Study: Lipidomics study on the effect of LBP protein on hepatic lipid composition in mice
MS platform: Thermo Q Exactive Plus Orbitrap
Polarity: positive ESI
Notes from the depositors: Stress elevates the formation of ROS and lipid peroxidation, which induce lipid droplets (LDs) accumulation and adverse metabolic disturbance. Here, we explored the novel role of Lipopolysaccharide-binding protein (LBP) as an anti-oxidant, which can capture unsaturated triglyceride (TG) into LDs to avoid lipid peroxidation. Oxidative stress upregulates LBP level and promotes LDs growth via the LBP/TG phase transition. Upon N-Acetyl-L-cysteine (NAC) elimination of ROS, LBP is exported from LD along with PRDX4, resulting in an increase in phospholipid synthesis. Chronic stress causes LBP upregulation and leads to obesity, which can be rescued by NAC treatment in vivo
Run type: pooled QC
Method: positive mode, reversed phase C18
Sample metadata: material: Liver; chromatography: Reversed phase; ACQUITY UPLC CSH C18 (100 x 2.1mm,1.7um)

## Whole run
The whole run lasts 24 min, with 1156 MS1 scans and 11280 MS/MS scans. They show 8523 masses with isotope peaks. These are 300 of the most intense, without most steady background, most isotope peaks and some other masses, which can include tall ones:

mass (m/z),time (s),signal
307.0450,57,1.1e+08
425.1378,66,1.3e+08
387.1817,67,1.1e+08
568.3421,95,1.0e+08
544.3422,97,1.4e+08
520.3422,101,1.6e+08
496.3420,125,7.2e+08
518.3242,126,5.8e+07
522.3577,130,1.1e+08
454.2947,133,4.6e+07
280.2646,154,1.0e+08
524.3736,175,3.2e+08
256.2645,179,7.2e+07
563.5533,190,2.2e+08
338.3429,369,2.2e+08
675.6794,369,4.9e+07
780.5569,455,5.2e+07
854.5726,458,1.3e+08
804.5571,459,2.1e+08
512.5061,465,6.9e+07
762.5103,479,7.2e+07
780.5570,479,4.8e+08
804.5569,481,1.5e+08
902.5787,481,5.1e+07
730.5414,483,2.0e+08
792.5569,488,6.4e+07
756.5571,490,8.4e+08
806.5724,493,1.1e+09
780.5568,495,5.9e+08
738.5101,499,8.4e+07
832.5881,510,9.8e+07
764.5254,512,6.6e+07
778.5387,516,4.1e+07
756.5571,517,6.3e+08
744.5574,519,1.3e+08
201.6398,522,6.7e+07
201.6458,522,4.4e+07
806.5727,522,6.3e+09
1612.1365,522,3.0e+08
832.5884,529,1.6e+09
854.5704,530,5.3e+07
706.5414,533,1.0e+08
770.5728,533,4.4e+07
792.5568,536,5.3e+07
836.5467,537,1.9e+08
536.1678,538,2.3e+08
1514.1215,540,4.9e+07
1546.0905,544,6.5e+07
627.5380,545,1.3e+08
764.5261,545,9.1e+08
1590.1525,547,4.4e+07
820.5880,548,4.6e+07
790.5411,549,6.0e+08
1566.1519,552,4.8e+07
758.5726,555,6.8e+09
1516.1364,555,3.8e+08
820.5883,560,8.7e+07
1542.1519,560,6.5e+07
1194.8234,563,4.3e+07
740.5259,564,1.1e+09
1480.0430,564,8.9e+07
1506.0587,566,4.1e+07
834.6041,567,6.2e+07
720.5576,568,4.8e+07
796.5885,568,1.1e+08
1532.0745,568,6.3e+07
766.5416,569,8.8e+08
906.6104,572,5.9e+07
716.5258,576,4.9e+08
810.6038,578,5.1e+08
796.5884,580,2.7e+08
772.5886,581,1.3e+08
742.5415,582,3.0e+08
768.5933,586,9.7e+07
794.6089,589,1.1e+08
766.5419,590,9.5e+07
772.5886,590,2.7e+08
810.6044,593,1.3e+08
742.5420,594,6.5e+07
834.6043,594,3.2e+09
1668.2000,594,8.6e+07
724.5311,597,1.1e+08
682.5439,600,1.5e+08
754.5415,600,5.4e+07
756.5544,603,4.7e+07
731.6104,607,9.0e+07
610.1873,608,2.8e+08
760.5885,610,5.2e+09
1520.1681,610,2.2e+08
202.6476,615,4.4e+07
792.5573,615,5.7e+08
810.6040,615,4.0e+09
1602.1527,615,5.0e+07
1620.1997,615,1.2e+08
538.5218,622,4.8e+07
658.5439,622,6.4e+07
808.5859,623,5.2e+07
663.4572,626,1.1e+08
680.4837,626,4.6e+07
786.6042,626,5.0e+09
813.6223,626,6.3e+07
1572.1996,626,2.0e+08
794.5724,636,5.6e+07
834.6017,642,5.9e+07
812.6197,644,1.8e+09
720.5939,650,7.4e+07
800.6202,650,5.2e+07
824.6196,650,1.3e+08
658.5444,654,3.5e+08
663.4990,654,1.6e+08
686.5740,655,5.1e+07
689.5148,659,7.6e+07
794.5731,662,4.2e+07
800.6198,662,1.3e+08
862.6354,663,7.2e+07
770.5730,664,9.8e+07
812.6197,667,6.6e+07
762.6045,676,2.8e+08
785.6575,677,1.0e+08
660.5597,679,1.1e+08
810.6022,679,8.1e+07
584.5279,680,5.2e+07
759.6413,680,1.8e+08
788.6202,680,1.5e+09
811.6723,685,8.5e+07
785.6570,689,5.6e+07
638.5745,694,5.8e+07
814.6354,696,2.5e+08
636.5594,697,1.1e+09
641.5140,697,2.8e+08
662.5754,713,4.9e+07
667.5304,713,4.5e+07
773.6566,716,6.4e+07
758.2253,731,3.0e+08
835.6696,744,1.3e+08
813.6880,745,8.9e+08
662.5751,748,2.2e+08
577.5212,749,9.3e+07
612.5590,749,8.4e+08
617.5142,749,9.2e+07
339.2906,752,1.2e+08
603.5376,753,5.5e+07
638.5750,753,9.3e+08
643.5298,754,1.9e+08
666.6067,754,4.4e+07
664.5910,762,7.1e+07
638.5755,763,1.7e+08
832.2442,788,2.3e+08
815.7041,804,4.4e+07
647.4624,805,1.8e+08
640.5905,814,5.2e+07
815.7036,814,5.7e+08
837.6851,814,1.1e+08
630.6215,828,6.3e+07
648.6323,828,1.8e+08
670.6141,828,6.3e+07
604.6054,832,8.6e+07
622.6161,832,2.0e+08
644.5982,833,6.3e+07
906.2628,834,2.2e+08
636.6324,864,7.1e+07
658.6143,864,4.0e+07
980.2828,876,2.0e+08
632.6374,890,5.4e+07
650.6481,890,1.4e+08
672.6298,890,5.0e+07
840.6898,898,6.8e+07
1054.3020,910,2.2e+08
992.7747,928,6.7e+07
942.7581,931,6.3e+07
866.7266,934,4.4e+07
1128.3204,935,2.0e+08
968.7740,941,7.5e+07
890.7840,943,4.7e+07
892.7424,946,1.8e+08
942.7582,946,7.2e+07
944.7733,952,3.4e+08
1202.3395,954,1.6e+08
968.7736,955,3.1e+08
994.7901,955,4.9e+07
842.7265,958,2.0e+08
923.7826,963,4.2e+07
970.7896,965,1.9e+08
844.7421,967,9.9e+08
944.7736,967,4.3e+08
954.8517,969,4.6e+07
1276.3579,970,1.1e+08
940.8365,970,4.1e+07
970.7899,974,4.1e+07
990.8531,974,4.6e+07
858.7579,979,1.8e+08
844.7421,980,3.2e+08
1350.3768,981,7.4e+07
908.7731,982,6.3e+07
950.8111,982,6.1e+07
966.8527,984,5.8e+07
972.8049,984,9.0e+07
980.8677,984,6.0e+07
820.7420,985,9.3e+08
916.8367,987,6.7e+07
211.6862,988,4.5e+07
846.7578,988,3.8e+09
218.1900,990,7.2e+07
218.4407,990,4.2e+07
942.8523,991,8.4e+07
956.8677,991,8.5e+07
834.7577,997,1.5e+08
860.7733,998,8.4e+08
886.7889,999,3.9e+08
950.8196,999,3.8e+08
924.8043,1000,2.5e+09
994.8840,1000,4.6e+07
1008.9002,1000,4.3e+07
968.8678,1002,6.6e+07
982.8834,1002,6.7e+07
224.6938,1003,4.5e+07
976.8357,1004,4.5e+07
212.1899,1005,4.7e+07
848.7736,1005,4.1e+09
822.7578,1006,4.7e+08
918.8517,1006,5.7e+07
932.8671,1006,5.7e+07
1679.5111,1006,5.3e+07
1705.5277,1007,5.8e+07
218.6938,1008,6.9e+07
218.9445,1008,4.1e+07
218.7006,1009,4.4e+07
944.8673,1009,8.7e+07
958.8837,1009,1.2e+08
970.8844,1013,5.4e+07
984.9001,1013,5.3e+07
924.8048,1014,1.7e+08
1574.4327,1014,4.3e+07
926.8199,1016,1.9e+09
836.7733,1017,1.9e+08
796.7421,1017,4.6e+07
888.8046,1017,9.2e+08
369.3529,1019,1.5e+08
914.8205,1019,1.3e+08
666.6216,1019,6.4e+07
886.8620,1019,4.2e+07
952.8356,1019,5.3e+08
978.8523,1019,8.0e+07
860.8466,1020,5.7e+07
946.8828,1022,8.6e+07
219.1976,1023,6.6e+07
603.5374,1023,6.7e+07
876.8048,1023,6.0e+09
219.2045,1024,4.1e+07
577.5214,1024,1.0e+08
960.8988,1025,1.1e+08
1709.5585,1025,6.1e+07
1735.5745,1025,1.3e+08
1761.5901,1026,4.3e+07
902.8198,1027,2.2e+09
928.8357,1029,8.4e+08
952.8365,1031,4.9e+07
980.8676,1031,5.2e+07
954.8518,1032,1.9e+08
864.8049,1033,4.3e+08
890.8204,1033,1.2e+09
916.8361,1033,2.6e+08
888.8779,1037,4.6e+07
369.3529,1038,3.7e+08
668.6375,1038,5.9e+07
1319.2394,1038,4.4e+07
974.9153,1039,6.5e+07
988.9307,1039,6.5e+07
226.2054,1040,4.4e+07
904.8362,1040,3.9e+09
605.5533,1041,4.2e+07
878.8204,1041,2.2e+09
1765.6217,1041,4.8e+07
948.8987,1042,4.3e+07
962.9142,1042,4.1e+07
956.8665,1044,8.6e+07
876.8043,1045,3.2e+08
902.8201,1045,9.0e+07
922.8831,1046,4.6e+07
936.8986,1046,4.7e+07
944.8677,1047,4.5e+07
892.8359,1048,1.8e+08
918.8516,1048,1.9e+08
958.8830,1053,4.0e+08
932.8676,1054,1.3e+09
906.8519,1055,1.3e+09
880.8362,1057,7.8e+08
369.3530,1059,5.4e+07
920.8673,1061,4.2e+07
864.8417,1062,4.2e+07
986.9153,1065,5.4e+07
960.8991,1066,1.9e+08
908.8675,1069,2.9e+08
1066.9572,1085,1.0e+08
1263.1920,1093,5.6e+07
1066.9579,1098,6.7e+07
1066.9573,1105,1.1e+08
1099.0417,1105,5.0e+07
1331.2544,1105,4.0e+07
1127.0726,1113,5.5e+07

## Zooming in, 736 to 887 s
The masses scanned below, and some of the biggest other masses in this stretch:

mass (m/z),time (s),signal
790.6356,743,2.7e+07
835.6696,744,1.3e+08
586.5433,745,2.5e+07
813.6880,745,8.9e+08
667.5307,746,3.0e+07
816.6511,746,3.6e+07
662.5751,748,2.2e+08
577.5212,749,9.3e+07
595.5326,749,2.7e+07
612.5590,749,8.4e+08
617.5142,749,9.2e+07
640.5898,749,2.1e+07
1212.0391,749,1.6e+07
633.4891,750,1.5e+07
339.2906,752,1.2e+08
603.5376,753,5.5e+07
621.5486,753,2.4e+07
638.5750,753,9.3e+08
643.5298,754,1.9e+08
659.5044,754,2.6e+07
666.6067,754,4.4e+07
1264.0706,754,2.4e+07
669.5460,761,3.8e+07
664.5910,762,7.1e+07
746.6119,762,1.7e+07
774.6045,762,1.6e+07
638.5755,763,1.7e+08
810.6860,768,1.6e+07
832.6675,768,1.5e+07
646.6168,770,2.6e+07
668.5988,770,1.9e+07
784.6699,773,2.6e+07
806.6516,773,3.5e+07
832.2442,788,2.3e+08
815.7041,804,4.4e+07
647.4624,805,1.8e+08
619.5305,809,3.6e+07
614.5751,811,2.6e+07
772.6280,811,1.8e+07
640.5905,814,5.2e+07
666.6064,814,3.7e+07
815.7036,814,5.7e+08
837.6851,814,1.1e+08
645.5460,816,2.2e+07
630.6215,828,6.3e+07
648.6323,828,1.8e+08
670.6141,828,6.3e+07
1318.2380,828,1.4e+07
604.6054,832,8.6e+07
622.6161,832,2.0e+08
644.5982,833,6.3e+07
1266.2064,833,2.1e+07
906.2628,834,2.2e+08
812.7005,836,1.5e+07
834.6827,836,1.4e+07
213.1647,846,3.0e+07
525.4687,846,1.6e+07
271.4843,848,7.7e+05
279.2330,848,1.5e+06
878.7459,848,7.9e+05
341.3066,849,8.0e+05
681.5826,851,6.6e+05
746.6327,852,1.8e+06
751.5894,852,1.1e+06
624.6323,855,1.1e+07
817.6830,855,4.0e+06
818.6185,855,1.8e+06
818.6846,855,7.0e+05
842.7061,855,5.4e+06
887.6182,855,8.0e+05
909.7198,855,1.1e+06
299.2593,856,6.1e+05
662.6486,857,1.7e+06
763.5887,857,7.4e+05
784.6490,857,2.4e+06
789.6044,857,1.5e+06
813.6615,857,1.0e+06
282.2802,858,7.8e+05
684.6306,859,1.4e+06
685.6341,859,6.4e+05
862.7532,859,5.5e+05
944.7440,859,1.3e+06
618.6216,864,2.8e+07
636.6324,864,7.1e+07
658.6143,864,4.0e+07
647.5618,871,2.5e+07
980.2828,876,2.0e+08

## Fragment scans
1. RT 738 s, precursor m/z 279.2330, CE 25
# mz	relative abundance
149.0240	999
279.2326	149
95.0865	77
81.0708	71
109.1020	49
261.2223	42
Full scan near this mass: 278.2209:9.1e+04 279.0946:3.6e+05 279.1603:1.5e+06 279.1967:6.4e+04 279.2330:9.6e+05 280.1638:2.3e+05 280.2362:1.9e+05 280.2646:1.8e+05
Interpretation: Composition C18H31O2+; not identified further. Possibly formed in the source. Some main peaks are unassigned, so the spectrum may be mixed. The spectrum may be mixed.

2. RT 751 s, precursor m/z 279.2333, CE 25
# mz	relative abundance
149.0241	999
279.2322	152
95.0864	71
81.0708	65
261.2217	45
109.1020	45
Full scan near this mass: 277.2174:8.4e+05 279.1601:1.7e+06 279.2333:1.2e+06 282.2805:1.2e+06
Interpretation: Composition C18H31O2+; not identified further. Some main peaks are unassigned, so the spectrum may be mixed. The spectrum may be mixed.

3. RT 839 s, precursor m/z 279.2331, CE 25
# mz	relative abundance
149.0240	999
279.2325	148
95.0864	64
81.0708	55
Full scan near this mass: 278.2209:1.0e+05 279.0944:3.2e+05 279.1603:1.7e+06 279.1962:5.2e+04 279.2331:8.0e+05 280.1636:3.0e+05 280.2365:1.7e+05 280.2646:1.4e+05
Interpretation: Composition C18H31O2+; not identified further. Some main peaks are unassigned, so the spectrum may be mixed. The spectrum may be mixed.

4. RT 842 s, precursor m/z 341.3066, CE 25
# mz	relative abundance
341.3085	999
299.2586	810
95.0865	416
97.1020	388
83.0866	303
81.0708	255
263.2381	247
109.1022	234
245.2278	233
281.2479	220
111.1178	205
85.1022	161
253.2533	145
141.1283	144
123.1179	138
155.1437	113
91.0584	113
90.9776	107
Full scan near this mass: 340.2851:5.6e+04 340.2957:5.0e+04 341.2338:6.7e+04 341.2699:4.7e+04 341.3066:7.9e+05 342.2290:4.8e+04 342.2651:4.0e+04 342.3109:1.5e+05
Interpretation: Composition C21H41O3+; not identified further. Possibly formed in the source. Confidence 0.99.
Peak formulas, by exact mass: 341.3085 = precursor; 263.2381 = C18H31O+; 245.2278 = C18H29+; 155.1437 = C10H19O+; 141.1283 = C9H17O+; 123.1179 = C9H15+; 111.1178 = C8H15+; 109.1022 = C8H13+; 97.1020 = C7H13+; 95.0865 = C7H11+; 85.1022 = C6H13+; 83.0866 = C6H11+; 81.0708 = C6H9+

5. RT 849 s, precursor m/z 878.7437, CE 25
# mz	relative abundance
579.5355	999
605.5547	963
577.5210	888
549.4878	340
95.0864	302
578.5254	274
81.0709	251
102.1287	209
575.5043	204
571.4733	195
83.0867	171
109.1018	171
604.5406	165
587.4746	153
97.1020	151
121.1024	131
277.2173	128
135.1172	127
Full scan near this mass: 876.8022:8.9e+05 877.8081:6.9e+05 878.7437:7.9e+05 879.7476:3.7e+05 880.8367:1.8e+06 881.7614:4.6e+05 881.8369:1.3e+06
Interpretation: Low-mass fragments fit 109.1018 C8H13+, 102.1287 C6H16N+, 97.1020 C7H13+, 95.0864 C7H11+, 83.0867 C6H11+, 81.0709 C6H9+.

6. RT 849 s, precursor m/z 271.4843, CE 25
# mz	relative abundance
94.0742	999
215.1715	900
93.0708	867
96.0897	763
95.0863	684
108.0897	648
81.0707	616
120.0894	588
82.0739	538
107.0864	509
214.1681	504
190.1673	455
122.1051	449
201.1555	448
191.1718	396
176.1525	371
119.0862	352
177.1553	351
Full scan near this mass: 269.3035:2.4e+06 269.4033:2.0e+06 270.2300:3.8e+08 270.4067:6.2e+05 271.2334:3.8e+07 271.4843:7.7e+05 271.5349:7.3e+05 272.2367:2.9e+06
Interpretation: Unassigned. The spectrum may be mixed.

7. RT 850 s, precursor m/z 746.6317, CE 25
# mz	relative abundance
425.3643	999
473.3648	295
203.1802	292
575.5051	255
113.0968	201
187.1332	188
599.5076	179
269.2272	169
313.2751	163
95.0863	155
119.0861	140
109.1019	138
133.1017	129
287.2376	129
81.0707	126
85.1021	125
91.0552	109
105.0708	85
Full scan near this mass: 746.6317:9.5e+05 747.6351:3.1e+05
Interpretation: Level 3: TG 43:4 | C46H80O6 | [M+NH4]+. Only the total of carbons and double bonds is known.
Peak formulas, by exact mass: 599.5076 = C39H67O4+; 473.3648 = C30H49O4+; 425.3643 = C26H49O4+; 313.2751 = C19H37O3+; 203.1802 = C15H23+; 133.1017 = C10H13+; 119.0861 = C9H11+; 113.0968 = C7H13O+; 109.1019 = C8H13+; 105.0708 = C8H9+; 95.0863 = C7H11+; 91.0552 = C7H7+; 85.1021 = C6H13+; 81.0707 = C6H9+

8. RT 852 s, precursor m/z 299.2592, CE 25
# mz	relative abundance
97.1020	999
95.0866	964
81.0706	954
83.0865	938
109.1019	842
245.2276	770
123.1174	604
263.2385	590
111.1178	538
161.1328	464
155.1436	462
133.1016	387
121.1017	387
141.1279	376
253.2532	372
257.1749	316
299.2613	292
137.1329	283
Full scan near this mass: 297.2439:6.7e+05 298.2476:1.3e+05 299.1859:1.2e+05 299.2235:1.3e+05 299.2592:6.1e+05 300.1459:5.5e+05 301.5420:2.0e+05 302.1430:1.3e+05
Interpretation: Level 3: related to FA 18:2, with +H2O (+18.0106 Da). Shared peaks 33, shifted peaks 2. Ion formula C18H35O3+. Suggests water added: a hydrated form, or a less dehydrated ion of the same compound. The formula is firmer than the structure.
Peak formulas, by exact mass: 299.2613 = precursor; 263.2385 = C18H31O+ (2 H2O lost); 245.2276 = C18H29+ (3 H2O lost); 161.1328 = C12H17+; 155.1436 = C10H19O+; 141.1279 = C9H17O+; 137.1329 = C10H17+; 133.1016 = C10H13+; 123.1174 = C9H15+; 111.1178 = C8H15+; 109.1019 = C8H13+; 97.1020 = C7H13+; 95.0866 = C7H11+; 83.0865 = C6H11+; 81.0706 = C6H9+

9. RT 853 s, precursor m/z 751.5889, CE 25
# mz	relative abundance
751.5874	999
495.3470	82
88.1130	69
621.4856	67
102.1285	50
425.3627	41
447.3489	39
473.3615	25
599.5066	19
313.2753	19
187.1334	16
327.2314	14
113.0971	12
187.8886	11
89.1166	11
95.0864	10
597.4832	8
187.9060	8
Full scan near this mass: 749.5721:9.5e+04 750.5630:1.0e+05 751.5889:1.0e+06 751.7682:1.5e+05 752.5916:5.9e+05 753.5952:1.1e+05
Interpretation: Appears at about the same time as scan 7, and together they fit one molecule, C46H80O6, as [M+NH4]+ there and [M+Na]+ here. That would make the ion C46H80NaO6+.

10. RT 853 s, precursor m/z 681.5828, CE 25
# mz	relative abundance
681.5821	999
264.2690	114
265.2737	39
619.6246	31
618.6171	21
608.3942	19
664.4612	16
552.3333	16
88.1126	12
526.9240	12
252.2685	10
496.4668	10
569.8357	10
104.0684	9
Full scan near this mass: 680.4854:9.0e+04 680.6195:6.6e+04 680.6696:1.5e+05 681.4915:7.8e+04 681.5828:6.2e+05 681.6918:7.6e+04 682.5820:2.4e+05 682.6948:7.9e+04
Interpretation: Tentative composition C43H78NaO4+. Another ion of the same compound would help confirm this.

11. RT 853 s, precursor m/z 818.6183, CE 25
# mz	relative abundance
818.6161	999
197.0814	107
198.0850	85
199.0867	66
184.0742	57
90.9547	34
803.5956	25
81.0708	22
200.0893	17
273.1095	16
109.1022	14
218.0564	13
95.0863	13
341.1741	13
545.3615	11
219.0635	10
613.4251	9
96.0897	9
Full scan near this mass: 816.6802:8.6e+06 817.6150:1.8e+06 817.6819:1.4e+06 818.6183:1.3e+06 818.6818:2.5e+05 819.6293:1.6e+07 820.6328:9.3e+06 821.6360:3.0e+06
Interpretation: Low-mass fragments fit 109.1022 C8H13+, 95.0863 C7H11+, 81.0708 C6H9+.

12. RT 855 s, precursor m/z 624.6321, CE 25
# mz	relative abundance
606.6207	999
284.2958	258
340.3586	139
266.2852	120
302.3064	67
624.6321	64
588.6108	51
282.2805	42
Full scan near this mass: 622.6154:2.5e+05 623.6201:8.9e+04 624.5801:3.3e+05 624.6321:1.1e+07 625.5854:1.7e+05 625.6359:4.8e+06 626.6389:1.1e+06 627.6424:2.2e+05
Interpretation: Composition C40H82NO3+; not identified further.

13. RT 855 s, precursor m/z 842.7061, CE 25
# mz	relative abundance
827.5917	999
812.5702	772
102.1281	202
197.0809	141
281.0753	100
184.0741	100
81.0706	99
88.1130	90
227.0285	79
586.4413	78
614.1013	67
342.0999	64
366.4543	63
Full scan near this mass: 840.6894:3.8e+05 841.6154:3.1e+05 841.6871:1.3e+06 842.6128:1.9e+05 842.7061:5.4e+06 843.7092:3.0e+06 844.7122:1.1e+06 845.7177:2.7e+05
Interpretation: Low-mass fragments fit 102.1281 C6H16N+, 88.1130 C5H14N+, 81.0706 C6H9+.

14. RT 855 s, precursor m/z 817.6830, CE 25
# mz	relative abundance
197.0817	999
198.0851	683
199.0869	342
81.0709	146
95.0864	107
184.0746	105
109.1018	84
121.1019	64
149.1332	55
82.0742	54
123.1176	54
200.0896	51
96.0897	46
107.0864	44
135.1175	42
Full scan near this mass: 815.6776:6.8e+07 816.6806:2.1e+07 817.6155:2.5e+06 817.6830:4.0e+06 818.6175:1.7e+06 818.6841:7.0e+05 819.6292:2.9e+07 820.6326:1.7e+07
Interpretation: Low-mass fragments fit 149.1332 C11H17+, 123.1176 C9H15+, 109.1018 C8H13+, 95.0864 C7H11+, 81.0709 C6H9+.

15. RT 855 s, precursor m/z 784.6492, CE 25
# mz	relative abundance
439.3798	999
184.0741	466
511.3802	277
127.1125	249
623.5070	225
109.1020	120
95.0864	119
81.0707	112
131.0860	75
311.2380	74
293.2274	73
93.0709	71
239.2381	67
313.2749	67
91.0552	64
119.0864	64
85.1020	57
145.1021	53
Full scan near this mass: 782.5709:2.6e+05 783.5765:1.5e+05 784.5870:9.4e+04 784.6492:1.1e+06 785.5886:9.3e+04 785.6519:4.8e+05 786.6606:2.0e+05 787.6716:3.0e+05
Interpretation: Level 3: TG 46:6 | C49H82O6 | [M+NH4]+. Sum composition; the individual chains are not resolved.
Peak formulas, by exact mass: 623.5070 = C41H67O4+; 239.2381 = C16H31O+; 145.1021 = C11H13+; 131.0860 = C10H11+; 127.1125 = C8H15O+; 119.0864 = C9H11+; 109.1020 = C8H13+; 95.0864 = C7H11+; 93.0709 = C7H9+; 91.0552 = C7H7+; 85.1020 = C6H13+; 81.0707 = C6H9+

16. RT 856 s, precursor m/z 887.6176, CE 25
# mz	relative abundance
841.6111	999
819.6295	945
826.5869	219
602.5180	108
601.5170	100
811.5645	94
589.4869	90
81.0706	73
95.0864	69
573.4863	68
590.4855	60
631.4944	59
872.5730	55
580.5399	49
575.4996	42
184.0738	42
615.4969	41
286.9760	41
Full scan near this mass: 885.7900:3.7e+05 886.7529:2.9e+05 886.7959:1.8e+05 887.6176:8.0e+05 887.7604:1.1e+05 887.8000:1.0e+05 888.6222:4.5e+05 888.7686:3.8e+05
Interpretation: Low-mass fragments fit 95.0864 C7H11+, 81.0706 C6H9+.

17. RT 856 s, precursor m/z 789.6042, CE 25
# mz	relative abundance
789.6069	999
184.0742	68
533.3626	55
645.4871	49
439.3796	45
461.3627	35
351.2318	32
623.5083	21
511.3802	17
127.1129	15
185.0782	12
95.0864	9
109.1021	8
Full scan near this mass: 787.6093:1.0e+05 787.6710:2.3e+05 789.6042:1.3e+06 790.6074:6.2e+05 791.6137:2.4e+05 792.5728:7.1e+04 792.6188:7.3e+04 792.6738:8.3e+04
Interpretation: Comes out with scan 15, and together they fit one molecule, C49H82O6, as [M+NH4]+ there and [M+Na]+ here. Without that clue: Low-mass fragments fit 127.1129 C8H15O+, 109.1021 C8H13+, 95.0864 C7H11+.

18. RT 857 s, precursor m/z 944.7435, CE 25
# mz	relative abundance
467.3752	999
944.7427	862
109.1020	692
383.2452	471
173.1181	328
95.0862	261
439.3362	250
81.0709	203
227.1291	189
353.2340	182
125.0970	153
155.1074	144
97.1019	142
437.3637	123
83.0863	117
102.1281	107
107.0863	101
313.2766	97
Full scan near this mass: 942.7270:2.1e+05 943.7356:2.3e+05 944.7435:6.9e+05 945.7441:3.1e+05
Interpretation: Low-mass fragments fit 125.0970 C8H13O+, 109.1020 C8H13+, 107.0863 C8H11+, 102.1281 C6H16N+, 97.1019 C7H13+, 95.0862 C7H11+, 83.0863 C6H11+, 81.0709 C6H9+.

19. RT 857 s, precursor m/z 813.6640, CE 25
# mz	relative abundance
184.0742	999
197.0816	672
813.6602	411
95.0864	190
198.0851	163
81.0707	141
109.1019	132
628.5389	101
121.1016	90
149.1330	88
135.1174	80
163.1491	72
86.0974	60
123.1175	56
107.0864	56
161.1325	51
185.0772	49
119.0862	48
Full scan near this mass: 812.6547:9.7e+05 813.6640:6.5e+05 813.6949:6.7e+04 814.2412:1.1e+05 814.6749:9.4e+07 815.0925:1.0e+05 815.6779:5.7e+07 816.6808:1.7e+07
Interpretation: Low-mass fragments fit 163.1491 C12H19+, 135.1174 C10H15+, 123.1175 C9H15+, 109.1019 C8H13+, 107.0864 C8H11+, 95.0864 C7H11+, 86.0974 C5H12N+, 81.0707 C6H9+.

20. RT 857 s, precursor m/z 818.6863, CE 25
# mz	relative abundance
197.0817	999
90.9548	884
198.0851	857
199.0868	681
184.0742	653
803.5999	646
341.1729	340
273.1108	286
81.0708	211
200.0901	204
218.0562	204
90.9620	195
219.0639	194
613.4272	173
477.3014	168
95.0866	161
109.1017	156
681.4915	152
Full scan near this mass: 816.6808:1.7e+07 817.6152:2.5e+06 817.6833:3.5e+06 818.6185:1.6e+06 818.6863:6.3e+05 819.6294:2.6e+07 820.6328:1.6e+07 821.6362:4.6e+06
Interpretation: Low-mass fragments fit 109.1017 C8H13+, 95.0866 C7H11+, 81.0708 C6H9+. The spectrum may be mixed.

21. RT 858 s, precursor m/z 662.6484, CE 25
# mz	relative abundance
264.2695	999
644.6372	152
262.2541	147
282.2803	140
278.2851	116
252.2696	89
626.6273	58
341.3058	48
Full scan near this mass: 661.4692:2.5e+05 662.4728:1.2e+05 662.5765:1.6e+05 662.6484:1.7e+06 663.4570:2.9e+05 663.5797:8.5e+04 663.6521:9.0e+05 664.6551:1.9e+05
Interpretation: [M+H]+ of Cer 18:1;O2/25:1, C43H83NO3 (rule-based lipid annotation).
Peak formulas, by exact mass: 644.6372 = C43H82NO2+ (H2O lost); 626.6273 = C43H80NO+ (2 H2O lost); 282.2803 = C18H36NO+; 262.2541 = C18H32N+

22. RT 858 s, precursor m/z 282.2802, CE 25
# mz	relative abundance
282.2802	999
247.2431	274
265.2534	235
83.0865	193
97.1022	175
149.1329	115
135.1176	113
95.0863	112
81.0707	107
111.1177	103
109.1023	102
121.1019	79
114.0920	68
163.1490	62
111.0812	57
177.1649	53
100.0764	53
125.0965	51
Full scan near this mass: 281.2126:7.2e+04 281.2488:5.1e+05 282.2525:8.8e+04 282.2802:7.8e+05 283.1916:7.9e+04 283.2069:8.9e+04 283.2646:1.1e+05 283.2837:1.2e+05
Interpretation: A weak lead: FA 18:1 amide, C18H35NO, [M+H]+. Confidence 0.63.
Peak formulas, by exact mass: 282.2802 = precursor; 247.2431 = C18H31+ (H2O + NH3 lost); 149.1329 = C11H17+; 135.1176 = C10H15+; 125.0965 = C8H13O+; 114.0920 = C6H12NO+; 111.1177 = C8H15+; 111.0812 = C7H11O+; 109.1023 = C8H13+; 100.0764 = C5H10NO+; 97.1022 = C7H13+; 95.0863 = C7H11+; 83.0865 = C6H11+; 81.0707 = C6H9+

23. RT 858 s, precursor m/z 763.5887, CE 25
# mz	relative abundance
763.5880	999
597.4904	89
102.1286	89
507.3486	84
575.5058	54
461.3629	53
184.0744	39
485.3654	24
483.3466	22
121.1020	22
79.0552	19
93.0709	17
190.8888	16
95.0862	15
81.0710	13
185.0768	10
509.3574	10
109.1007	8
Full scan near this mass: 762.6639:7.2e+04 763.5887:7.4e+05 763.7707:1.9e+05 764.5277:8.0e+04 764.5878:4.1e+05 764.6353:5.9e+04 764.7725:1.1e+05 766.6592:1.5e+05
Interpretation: Low-mass fragments fit 102.1286 C6H16N+, 95.0862 C7H11+, 93.0709 C7H9+, 81.0710 C6H9+, 79.0552 C6H7+.

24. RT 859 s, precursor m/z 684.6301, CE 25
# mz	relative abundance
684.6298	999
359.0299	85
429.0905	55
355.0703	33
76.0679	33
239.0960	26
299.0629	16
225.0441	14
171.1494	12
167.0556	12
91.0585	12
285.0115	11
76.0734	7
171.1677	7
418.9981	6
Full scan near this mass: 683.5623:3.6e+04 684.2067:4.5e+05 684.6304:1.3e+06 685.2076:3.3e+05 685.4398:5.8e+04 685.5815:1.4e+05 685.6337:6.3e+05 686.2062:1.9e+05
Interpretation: Appears at about the same time as scan 21, and together they fit one molecule, C43H83NO3, as [M+H]+ there and [M+Na]+ here. So this ion is probably C43H83NNaO3+.

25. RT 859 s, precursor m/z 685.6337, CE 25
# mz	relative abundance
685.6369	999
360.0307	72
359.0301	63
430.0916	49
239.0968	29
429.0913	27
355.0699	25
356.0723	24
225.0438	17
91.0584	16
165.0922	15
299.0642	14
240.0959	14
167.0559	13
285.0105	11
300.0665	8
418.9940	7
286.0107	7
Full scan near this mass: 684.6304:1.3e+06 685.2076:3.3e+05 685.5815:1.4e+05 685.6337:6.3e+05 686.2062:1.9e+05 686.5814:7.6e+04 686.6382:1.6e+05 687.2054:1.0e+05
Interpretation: Likely siloxane background ion. Confidence 0.95.

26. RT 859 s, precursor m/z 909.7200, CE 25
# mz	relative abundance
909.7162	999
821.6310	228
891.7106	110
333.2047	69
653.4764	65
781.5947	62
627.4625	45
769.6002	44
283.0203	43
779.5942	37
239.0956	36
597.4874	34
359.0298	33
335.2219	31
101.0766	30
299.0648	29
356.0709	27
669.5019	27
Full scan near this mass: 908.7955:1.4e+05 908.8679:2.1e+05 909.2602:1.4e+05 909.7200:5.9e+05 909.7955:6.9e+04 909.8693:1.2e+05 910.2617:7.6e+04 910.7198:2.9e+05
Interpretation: Neutral losses: H2O to 891.7106.

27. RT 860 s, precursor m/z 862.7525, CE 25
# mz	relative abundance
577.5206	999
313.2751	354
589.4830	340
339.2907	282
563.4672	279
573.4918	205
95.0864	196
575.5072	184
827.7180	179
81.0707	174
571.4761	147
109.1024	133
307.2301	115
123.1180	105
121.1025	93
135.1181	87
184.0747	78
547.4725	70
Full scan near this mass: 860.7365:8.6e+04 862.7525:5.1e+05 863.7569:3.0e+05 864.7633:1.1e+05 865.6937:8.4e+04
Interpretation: Tentative composition C53H100NO7+.

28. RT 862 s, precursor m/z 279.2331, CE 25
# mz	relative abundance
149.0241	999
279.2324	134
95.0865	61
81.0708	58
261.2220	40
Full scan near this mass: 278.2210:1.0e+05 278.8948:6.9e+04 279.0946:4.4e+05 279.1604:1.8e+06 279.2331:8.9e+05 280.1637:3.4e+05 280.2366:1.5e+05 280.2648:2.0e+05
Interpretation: Composition C18H31O2+; not identified further. Some main peaks are unassigned, so the spectrum may be mixed. The spectrum may be mixed.

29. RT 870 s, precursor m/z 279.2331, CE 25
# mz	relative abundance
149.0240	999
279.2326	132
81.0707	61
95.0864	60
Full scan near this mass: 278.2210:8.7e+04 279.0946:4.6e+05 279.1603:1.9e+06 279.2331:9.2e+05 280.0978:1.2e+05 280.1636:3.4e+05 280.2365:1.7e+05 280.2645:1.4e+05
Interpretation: Composition C18H31O2+; not identified further. Some main peaks are unassigned, so the spectrum may be mixed. The spectrum may be mixed.

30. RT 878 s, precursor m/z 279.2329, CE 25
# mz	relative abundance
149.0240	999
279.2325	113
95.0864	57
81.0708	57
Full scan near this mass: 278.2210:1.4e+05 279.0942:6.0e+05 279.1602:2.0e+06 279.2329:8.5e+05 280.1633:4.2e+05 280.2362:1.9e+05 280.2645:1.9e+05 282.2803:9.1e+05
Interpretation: Composition C18H31O2+; not identified further. A better scan would help confirm this. Some main peaks are unassigned, so the spectrum may be mixed. The spectrum may be mixed.

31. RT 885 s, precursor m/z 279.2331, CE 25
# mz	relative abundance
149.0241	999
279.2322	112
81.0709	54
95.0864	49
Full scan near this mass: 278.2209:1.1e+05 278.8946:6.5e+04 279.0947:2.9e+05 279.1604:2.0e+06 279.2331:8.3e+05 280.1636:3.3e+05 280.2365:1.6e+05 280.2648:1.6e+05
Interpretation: Composition C18H31O2+; not identified further. Some main peaks are unassigned, so the spectrum may be mixed. The spectrum may be mixed.

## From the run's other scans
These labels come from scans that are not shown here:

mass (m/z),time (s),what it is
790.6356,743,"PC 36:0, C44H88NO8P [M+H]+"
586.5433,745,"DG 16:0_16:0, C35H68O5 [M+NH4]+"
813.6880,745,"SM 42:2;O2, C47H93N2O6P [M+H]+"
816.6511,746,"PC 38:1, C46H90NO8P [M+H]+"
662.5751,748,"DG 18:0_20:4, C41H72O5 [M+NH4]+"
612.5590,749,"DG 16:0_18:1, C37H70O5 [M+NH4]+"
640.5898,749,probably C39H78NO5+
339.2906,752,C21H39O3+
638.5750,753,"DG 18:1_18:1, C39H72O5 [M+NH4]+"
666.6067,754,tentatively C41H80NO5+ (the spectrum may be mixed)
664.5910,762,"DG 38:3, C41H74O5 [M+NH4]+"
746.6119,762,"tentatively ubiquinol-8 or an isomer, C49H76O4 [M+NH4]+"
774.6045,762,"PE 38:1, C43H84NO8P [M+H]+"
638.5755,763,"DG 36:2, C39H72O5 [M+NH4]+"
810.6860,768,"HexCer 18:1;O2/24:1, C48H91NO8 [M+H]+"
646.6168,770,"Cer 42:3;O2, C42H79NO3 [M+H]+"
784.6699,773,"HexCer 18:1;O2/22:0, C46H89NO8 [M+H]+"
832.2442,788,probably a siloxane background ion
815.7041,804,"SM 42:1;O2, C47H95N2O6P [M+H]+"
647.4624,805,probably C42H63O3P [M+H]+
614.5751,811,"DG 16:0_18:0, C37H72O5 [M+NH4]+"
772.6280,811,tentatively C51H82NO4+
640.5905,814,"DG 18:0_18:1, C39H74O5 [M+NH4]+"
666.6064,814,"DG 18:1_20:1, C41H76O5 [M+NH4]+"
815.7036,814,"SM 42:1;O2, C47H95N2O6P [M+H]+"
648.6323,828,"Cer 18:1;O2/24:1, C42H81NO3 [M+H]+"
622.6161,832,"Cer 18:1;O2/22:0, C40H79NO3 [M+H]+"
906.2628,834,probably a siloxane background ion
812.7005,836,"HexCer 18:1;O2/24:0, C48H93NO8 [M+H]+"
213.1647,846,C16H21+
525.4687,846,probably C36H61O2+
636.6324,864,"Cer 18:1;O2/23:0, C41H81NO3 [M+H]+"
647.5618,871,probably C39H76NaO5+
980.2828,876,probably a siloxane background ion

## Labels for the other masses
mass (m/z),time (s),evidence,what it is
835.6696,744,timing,probably [M+Na]+ of the molecule that gives 813.6880 (SM 42:2;O2)
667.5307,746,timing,probably [M+Na]+ of the molecule that gives 662.5751 (DG 18:0_20:4)
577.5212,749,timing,probably [M+H-H2O]+ of the molecule that gives 612.5590 (DG 16:0_18:1)
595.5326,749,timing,probably [M+H]+ of the molecule that gives 612.5590 (DG 16:0_18:1)
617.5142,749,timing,probably [M+Na]+ of the molecule that gives 612.5590 (DG 16:0_18:1)
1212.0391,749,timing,probably [2M+Na]+ of the molecule that gives 612.5590 (DG 16:0_18:1)
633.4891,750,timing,probably [M+K]+ of the molecule that gives 612.5590 (DG 16:0_18:1)
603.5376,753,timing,probably [M+H-H2O]+ of the molecule that gives 638.5750 (DG 18:1_18:1)
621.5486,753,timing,probably [M+H]+ of the molecule that gives 638.5750 (DG 18:1_18:1)
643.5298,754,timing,probably [M+Na]+ of the molecule that gives 638.5750 (DG 18:1_18:1)
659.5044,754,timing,probably [M+K]+ of the molecule that gives 638.5750 (DG 18:1_18:1)
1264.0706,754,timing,probably [2M+Na]+ of the molecule that gives 638.5750 (DG 18:1_18:1)
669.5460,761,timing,probably [M+Na]+ of the molecule that gives 664.5910 (DG 38:3)
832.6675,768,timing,probably [M+Na]+ of the molecule that gives 810.6860 (HexCer 18:1;O2/24:1)
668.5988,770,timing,probably [M+Na]+ of the molecule that gives 646.6168 (Cer 42:3;O2)
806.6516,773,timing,probably [M+Na]+ of the molecule that gives 784.6699 (HexCer 18:1;O2/22:0)
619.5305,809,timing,probably [M+Na]+ of the molecule that gives 614.5751 (DG 16:0_18:0)
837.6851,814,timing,probably [M+Na]+ of the molecule that gives 815.7036 (SM 42:1;O2)
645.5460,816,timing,probably [M+Na]+ of the molecule that gives 640.5905 (DG 18:0_18:1)
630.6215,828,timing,probably [M+H-H2O]+ of the molecule that gives 648.6323 (Cer 18:1;O2/24:1)
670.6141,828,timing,probably [M+Na]+ of the molecule that gives 648.6323 (Cer 18:1;O2/24:1)
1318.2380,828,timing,probably [2M+Na]+ of the molecule that gives 648.6323 (Cer 18:1;O2/24:1)
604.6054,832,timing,probably [M+H-H2O]+ of the molecule that gives 622.6161 (Cer 18:1;O2/22:0)
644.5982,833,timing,probably [M+Na]+ of the molecule that gives 622.6161 (Cer 18:1;O2/22:0)
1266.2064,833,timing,probably [2M+Na]+ of the molecule that gives 622.6161 (Cer 18:1;O2/22:0)
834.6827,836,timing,probably [M+Na]+ of the molecule that gives 812.7005 (HexCer 18:1;O2/24:0)
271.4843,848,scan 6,unlabelled
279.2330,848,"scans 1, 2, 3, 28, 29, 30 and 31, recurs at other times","probably C18H31O2+ (the spectrum may be mixed) (perhaps background, or a peak's tail)"
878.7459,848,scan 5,unlabelled
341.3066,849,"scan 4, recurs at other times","C21H41O3+ (perhaps background, or a peak's tail)"
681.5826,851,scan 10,tentatively C43H78NaO4+
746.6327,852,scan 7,"TG 43:4, C46H80O6 [M+NH4]+"
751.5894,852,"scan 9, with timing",probably [M+Na]+ of the molecule that gives 746.6327 (TG 43:4)
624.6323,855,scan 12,probably C40H82NO3+
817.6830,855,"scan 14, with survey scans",probably an isotope peak of 814.6748
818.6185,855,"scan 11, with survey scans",probably an isotope peak of 817.6155
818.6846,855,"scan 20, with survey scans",probably an isotope peak of 814.6748
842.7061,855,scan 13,unlabelled
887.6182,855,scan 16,unlabelled
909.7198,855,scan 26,unlabelled
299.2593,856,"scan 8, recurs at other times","C18H35O3+ (perhaps background, or a peak's tail)"
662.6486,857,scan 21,"Cer 18:1;O2/25:1, C43H83NO3 [M+H]+"
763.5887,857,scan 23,unlabelled
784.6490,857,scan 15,"TG 46:6, C49H82O6 [M+NH4]+"
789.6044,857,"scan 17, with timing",probably [M+Na]+ of the molecule that gives 784.6490 (TG 46:6)
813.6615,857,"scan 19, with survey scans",probably an isotope peak of 812.6564
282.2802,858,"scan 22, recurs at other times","tentatively FA 18:1 amide, C18H35NO [M+H]+, usually a lab contaminant (perhaps background, or a peak's tail)"
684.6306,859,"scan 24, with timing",probably [M+Na]+ of the molecule that gives 662.6486 (Cer 18:1;O2/25:1)
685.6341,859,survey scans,probably an isotope peak of 684.6306
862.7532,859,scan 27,tentatively C53H100NO7+
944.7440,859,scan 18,unlabelled
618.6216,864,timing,probably [M+H-H2O]+ of the molecule that gives 636.6324 (Cer 18:1;O2/23:0)
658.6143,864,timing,probably [M+Na]+ of the molecule that gives 636.6324 (Cer 18:1;O2/23:0)

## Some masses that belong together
- At 745 s, 2 masses probably come from one molecule, SM 42:2;O2 (C47H93N2O6P): 813.6880 [M+H]+ and 835.6696 [M+Na]+.
- At 748 s, 2 masses probably come from one molecule, DG 18:0_20:4 (C41H72O5): 662.5751 [M+NH4]+ and 667.5307 [M+Na]+.
- At 749 s, 6 masses probably come from one molecule, DG 16:0_18:1 (C37H70O5): 612.5590 [M+NH4]+, 595.5326 [M+H]+, 617.5142 [M+Na]+, 633.4891 [M+K]+, 577.5212 [M+H-H2O]+ and 1212.0391 [2M+Na]+.
- At 753 s, 6 masses probably come from one molecule, DG 18:1_18:1 (C39H72O5): 638.5750 [M+NH4]+, 621.5486 [M+H]+, 643.5298 [M+Na]+, 659.5044 [M+K]+, 603.5376 [M+H-H2O]+ and 1264.0706 [2M+Na]+.
- At 762 s, 2 masses probably come from one molecule, DG 38:3 (C41H74O5): 664.5910 [M+NH4]+ and 669.5460 [M+Na]+.
- At 768 s, 2 masses probably come from one molecule, HexCer 18:1;O2/24:1 (C48H91NO8): 810.6860 [M+H]+ and 832.6675 [M+Na]+.
- At 770 s, 2 masses probably come from one molecule, Cer 42:3;O2 (C42H79NO3): 646.6168 [M+H]+ and 668.5988 [M+Na]+.
- At 773 s, 2 masses probably come from one molecule, HexCer 18:1;O2/22:0 (C46H89NO8): 784.6699 [M+H]+ and 806.6516 [M+Na]+.
- At 811 s, 2 masses probably come from one molecule, DG 16:0_18:0 (C37H72O5): 614.5751 [M+NH4]+ and 619.5305 [M+Na]+.
- At 814 s, 2 masses probably come from one molecule, SM 42:1;O2 (C47H95N2O6P): 815.7036 [M+H]+ and 837.6851 [M+Na]+.
- At 814 s, 2 masses probably come from one molecule, DG 18:0_18:1 (C39H74O5): 640.5905 [M+NH4]+ and 645.5460 [M+Na]+.
- At 828 s, 4 masses probably come from one molecule, Cer 18:1;O2/24:1 (C42H81NO3): 648.6323 [M+H]+, 670.6141 [M+Na]+, 630.6215 [M+H-H2O]+ and 1318.2380 [2M+Na]+.
- At 832 s, 4 masses probably come from one molecule, Cer 18:1;O2/22:0 (C40H79NO3): 622.6161 [M+H]+, 644.5982 [M+Na]+, 604.6054 [M+H-H2O]+ and 1266.2064 [2M+Na]+.
- At 836 s, 2 masses probably come from one molecule, HexCer 18:1;O2/24:0 (C48H93NO8): 812.7005 [M+H]+ and 834.6827 [M+Na]+.
- At 852 s, 2 masses probably come from one molecule, TG 43:4 (C46H80O6): 746.6327 [M+NH4]+ and 751.5894 [M+Na]+.
- At 857 s, 2 masses probably come from one molecule, TG 46:6 (C49H82O6): 784.6490 [M+NH4]+ and 789.6044 [M+Na]+.
- At 857 s, 2 masses probably come from one molecule, Cer 18:1;O2/25:1 (C43H83NO3): 662.6486 [M+H]+ and 684.6306 [M+Na]+.
- At 864 s, 3 masses probably come from one molecule, Cer 18:1;O2/23:0 (C41H81NO3): 636.6324 [M+H]+, 658.6143 [M+Na]+ and 618.6216 [M+H-H2O]+.